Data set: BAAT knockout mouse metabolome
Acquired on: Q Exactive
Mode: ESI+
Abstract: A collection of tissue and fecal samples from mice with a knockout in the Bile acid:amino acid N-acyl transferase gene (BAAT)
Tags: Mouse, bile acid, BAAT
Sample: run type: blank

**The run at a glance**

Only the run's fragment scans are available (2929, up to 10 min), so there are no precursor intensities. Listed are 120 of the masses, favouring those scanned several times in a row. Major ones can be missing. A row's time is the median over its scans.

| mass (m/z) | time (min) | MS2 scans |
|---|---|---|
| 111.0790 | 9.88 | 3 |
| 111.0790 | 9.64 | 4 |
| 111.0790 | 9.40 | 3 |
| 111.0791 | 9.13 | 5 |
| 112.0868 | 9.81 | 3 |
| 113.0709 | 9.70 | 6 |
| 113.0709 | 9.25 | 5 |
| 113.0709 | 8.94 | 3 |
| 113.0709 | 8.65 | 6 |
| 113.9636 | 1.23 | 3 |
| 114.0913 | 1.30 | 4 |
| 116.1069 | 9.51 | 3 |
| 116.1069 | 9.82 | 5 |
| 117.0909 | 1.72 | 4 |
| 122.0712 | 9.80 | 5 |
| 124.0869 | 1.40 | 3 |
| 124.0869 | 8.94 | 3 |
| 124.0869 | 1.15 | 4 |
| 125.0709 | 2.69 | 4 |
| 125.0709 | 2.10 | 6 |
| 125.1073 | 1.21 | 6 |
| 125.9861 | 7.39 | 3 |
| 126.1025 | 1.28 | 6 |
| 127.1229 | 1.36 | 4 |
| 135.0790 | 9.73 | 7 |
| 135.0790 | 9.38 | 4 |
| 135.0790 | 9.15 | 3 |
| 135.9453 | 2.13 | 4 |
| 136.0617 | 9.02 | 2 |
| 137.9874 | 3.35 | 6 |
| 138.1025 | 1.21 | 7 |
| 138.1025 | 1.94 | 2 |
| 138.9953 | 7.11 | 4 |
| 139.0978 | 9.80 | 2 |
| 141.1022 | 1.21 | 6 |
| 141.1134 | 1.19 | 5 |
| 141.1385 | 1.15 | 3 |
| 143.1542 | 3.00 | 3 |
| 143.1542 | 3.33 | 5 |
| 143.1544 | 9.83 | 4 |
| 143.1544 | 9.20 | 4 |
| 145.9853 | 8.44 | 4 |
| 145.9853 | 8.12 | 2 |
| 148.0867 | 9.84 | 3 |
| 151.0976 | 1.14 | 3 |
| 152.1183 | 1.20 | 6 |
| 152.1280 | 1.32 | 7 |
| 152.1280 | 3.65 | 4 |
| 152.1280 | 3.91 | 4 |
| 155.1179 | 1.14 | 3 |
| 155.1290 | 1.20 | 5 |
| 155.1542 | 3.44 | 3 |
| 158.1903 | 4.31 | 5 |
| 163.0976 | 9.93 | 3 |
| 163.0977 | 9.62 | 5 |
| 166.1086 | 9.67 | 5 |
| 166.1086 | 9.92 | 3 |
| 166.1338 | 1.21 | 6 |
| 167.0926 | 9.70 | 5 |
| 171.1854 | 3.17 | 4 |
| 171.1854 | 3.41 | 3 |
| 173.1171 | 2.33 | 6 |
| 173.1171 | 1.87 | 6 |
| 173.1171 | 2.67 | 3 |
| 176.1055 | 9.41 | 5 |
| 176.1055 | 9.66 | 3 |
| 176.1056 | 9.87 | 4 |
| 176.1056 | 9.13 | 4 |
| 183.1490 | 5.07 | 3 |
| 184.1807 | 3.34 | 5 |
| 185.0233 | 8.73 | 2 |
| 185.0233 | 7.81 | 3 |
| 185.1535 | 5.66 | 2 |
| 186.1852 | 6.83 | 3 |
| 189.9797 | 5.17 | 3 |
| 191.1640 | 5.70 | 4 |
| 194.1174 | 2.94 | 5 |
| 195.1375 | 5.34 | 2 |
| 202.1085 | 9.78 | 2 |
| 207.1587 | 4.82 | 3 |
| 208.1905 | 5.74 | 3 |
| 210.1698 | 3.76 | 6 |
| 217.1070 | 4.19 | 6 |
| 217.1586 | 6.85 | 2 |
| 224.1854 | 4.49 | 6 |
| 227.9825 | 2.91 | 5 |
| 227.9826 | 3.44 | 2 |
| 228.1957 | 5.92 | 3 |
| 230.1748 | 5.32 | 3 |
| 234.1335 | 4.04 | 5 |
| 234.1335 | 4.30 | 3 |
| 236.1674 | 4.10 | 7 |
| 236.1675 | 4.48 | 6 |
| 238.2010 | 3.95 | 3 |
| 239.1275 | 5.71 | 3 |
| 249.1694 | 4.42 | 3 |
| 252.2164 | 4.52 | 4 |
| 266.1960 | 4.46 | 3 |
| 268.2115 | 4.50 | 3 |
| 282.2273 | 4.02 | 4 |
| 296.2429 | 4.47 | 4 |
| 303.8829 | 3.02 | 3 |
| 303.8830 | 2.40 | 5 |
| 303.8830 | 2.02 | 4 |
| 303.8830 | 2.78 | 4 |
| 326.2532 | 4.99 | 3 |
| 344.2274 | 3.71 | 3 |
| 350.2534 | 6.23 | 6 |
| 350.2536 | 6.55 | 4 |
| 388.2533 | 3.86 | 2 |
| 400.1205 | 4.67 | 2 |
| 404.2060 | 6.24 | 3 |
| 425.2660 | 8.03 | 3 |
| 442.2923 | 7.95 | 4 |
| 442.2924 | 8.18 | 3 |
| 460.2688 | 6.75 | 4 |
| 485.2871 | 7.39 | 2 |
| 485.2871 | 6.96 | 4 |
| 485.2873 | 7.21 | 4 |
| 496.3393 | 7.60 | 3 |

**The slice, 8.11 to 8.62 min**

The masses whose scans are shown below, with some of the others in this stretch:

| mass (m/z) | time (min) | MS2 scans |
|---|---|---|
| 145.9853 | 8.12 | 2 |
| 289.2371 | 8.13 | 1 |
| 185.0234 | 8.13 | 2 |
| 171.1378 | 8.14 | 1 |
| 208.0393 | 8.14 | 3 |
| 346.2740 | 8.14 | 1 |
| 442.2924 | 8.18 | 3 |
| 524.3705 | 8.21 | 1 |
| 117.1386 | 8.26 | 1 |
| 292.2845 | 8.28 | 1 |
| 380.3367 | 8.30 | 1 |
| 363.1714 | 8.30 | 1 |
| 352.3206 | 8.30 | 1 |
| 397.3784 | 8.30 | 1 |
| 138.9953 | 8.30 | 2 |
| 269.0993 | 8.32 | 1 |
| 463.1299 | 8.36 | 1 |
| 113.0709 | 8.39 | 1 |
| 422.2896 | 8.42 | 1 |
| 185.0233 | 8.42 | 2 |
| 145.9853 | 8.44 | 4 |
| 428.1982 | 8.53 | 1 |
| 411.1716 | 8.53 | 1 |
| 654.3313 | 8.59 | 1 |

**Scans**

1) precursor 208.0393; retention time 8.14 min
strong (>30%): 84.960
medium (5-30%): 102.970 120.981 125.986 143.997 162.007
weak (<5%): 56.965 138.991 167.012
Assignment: Reads as calcium adduct ion (CaC7H10N3O2+).

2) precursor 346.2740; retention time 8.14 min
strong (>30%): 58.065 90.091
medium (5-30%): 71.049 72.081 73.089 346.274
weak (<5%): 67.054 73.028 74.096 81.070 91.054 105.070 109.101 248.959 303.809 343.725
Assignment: Assigned ions: 90.091 C4H12NO+, 58.065 C3H8N+. Formula C22H35NO2 ([M+H]+), rings plus double bonds: 6. No structure assigned.

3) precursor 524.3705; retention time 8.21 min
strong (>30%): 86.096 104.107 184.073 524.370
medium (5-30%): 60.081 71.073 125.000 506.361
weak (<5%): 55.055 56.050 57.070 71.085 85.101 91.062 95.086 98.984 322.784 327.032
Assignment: Fragments: 184.073 C5H15NO4P+, 104.107 C5H14NO+. lysophosphatidylcholine; LPC 18:0; C26H54NO7P; [M+H]+.

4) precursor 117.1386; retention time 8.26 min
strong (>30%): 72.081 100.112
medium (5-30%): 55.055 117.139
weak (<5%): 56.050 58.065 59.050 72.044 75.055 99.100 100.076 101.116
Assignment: Peaks explained: 100.112 C6H14N+, 72.081 C4H10N+. Likely formula C6H16N2 ([M+H]+, ion C6H17N2+). Likely class: Organonitrogen compounds.

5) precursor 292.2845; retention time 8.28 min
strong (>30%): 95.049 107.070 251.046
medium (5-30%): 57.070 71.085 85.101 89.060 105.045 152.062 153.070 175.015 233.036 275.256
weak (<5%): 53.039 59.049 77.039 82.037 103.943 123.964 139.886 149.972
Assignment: Assigned ions: 107.070 C4H11O3+, 57.070 C4H9+. Tentative composition C16H38NO3+.

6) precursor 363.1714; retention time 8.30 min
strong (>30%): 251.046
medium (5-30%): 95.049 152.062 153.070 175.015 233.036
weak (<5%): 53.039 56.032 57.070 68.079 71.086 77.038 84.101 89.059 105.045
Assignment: Peaks explained: 251.046 C12H12O4P+, 95.049 C6H7O+. 2-Ethylhexyl diphenyl phosphate, C20H27O4P, [M+H]+, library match (level 2). SMILES CCCCC(CC)COP(=O)(Oc1ccccc1)Oc1ccccc1

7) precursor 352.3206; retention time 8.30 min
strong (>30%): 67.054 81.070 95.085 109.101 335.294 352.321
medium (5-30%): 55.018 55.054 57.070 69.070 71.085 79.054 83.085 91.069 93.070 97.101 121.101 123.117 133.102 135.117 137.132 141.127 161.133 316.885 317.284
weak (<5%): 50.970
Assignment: Fragments: 335.294 C22H39O2+, 95.085 C7H11+, 81.070 C6H9+. Composition C22H42NO2+; not identified further. Likely class: Fatty Acyls.

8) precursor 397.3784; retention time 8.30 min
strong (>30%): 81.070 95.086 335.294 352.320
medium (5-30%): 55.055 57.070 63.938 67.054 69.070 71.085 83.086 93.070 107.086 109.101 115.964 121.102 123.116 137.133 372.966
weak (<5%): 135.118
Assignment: Precursor loses C2H7N to 352.320. Small ions: 109.101 C8H13+, 95.086 C7H11+, 81.070 C6H9+, 69.070 C5H9+, 67.054 C5H7+. Ranked ion formulas (unconfirmed): C24H49N2O2+, score 0.45.

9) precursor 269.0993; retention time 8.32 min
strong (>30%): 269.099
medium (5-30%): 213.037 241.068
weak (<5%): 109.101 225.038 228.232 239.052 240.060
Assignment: Fragments: 241.068 C15H13OS+, 239.052 C15H11OS+, 213.037 C13H9OS+. 2,4-Diethyl-thioxanthen-9-one, CCc1cc(CC)c2sc3ccccc3c(=O)c2c1; C17H16OS, [M+H]+. No standard was run. Likely class: Benzothiophenes.
Ranked candidates for C17H16OS [M+H]+:
- 2,4-Diethyl-thioxanthen-9-one, CCc1cc(CC)c2sc3ccccc3c(=O)c2c1: 0.95
- none of these: 0.05

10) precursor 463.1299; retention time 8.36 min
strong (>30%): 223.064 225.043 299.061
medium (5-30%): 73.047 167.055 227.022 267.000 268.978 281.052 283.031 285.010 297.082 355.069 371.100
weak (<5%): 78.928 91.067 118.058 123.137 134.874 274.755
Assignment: Reads as siloxane background ion.

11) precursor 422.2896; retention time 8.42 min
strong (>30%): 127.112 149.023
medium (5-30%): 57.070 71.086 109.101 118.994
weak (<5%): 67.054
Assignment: Assigned ions: 149.023 C8H5O3+, 127.112 C8H15O+, 109.101 C8H13+, 71.086 C5H11+, 67.054 C5H7+, 57.070 C4H9+. Composition C24H40NO5+; not identified further.

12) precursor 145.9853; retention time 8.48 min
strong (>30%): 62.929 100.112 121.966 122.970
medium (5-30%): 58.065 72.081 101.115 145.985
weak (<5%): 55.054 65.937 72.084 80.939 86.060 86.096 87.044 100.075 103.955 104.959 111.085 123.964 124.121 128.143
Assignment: Reads as inorganic or metal-containing ion. A better scan would help confirm this.

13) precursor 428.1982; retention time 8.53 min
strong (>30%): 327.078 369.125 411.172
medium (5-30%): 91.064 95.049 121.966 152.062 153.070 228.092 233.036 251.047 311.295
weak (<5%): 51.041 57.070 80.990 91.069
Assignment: Precursor loses NH3 to 411.172, C3H9N to 369.125. Fragments: 411.172 C24H28O4P+, 369.125 C21H22O4P+, 327.078 C18H16O4P+, 251.047 C12H12O4P+, 233.036 C12H10O3P+, 153.070 C12H9+. Likely formula C24H27O4P ([M+NH4]+, ion C24H31NO4P+). Likely class: Organic phosphoric acids and derivatives.
Ranked candidates for C24H27O4P [M+NH4]+:
- Bis(2-isopropylphenyl) phenyl phosphate, CC(C)c1ccccc1OP(=O)(Oc1ccccc1)Oc1ccccc1C(C)C: 0.21
- phenyl bis(4-propan-2-ylphenyl) phosphate, CC(C)c1ccc(OP(=O)(Oc2ccccc2)Oc2ccc(C(C)C)cc2)cc1: 0.05
- none of these: 0.74

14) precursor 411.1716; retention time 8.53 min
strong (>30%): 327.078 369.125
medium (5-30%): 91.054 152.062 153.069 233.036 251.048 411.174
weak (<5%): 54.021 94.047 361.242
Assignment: Elutes with scan 13, and the two masses fit one molecule, C24H27O4P, as [M+NH4]+ there and [M+H]+ here. Neutral losses: C3H6 (propene) to 369.125. Characteristic ions: 91.054 benzyl/tropylium. Bis(2-isopropylphenyl) phenyl phosphate, C24H27O4P, [M+H]+, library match (level 2). SMILES CC(C)c1ccccc1OP(=O)(Oc1ccccc1)Oc1ccccc1C(C)C

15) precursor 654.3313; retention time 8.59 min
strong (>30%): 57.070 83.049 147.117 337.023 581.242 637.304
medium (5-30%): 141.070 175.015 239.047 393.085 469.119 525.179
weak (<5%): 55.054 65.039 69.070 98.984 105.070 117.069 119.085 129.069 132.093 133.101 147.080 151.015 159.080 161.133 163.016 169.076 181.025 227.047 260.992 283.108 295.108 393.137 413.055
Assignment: Precursor loses NH3 to 637.304. Fragments: 637.304 C33H51O8P2+, 581.242 C29H43O8P2+, 337.023 C11H15O8P2+, 57.070 C4H9+. [M+NH4]+ of C33H50O8P2; best candidate, uncertain: CC(C)(C)c1ccc(OP2(=O)OCC3(CO2)COP(=O)(Oc2ccc(C(C)(C)C)cc2C(C)(C)C)OC3)c(C(C)(C)C)c1.
Ranked candidates for C33H50O8P2 [M+NH4]+:
- CC(C)(C)c1ccc(OP2(=O)OCC3(CO2)COP(=O)(Oc2ccc(C(C)(C)C)cc2C(C)(C)C)OC3)c(C(C)(C)C)c1: 0.51
- none of these: 0.49

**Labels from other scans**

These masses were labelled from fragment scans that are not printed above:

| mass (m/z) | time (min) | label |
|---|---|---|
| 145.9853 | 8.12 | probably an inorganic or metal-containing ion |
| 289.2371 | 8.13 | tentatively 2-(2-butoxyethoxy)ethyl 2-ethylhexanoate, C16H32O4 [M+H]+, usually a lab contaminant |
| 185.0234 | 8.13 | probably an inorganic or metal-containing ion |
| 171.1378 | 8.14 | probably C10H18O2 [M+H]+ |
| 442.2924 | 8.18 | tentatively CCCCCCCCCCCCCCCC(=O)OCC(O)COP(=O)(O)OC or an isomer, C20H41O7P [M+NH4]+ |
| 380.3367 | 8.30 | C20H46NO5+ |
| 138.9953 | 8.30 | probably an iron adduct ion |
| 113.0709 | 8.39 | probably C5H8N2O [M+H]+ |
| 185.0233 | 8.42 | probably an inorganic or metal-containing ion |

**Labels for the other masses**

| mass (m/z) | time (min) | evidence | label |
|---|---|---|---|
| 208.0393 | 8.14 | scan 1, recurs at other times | probably a calcium adduct ion (perhaps background, or a peak's tail) |
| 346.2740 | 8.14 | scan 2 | probably C22H35NO2 [M+H]+ |
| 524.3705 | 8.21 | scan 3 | LPC 18:0, C26H54NO7P [M+H]+ |
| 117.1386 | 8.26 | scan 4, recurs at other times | probably C6H16N2 [M+H]+ (perhaps background, or a peak's tail) |
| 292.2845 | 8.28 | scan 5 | tentatively C16H38NO3+ |
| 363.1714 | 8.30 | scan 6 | putatively 2-Ethylhexyl diphenyl phosphate, C20H27O4P [M+H]+, usually a lab contaminant |
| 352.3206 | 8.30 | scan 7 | C22H42NO2+ |
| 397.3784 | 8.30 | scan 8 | not assigned |
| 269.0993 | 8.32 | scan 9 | 2,4-Diethyl-thioxanthen-9-one, C17H16OS [M+H]+, usually a lab contaminant |
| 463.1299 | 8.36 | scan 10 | probably a siloxane background ion |
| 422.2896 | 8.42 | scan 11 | C24H40NO5+ |
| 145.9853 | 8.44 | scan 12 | probably an inorganic or metal-containing ion |
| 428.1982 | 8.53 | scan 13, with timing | probably [M+NH4]+ of the molecule that gives 411.1716 (putatively Bis(2-isopropylphenyl) phenyl phosphate), usually a lab contaminant |
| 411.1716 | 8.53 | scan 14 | putatively Bis(2-isopropylphenyl) phenyl phosphate, C24H27O4P [M+H]+, usually a lab contaminant |
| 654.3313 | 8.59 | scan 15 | tentatively CC(C)(C)c1ccc(OP2(=O)OCC3(CO2)COP(=O)(Oc2ccc(C(C)(C)C)cc2C(C)(C)C)OC3)c(C(C)(C)C)c1, C33H50O8P2 [M+NH4]+, usually a lab contaminant |

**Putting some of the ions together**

- At 8.53 min, 2 masses probably come from one molecule, putatively Bis(2-isopropylphenyl) phenyl phosphate (C24H27O4P), usually a lab contaminant: 411.1716 [M+H]+ and 428.1982 [M+NH4]+.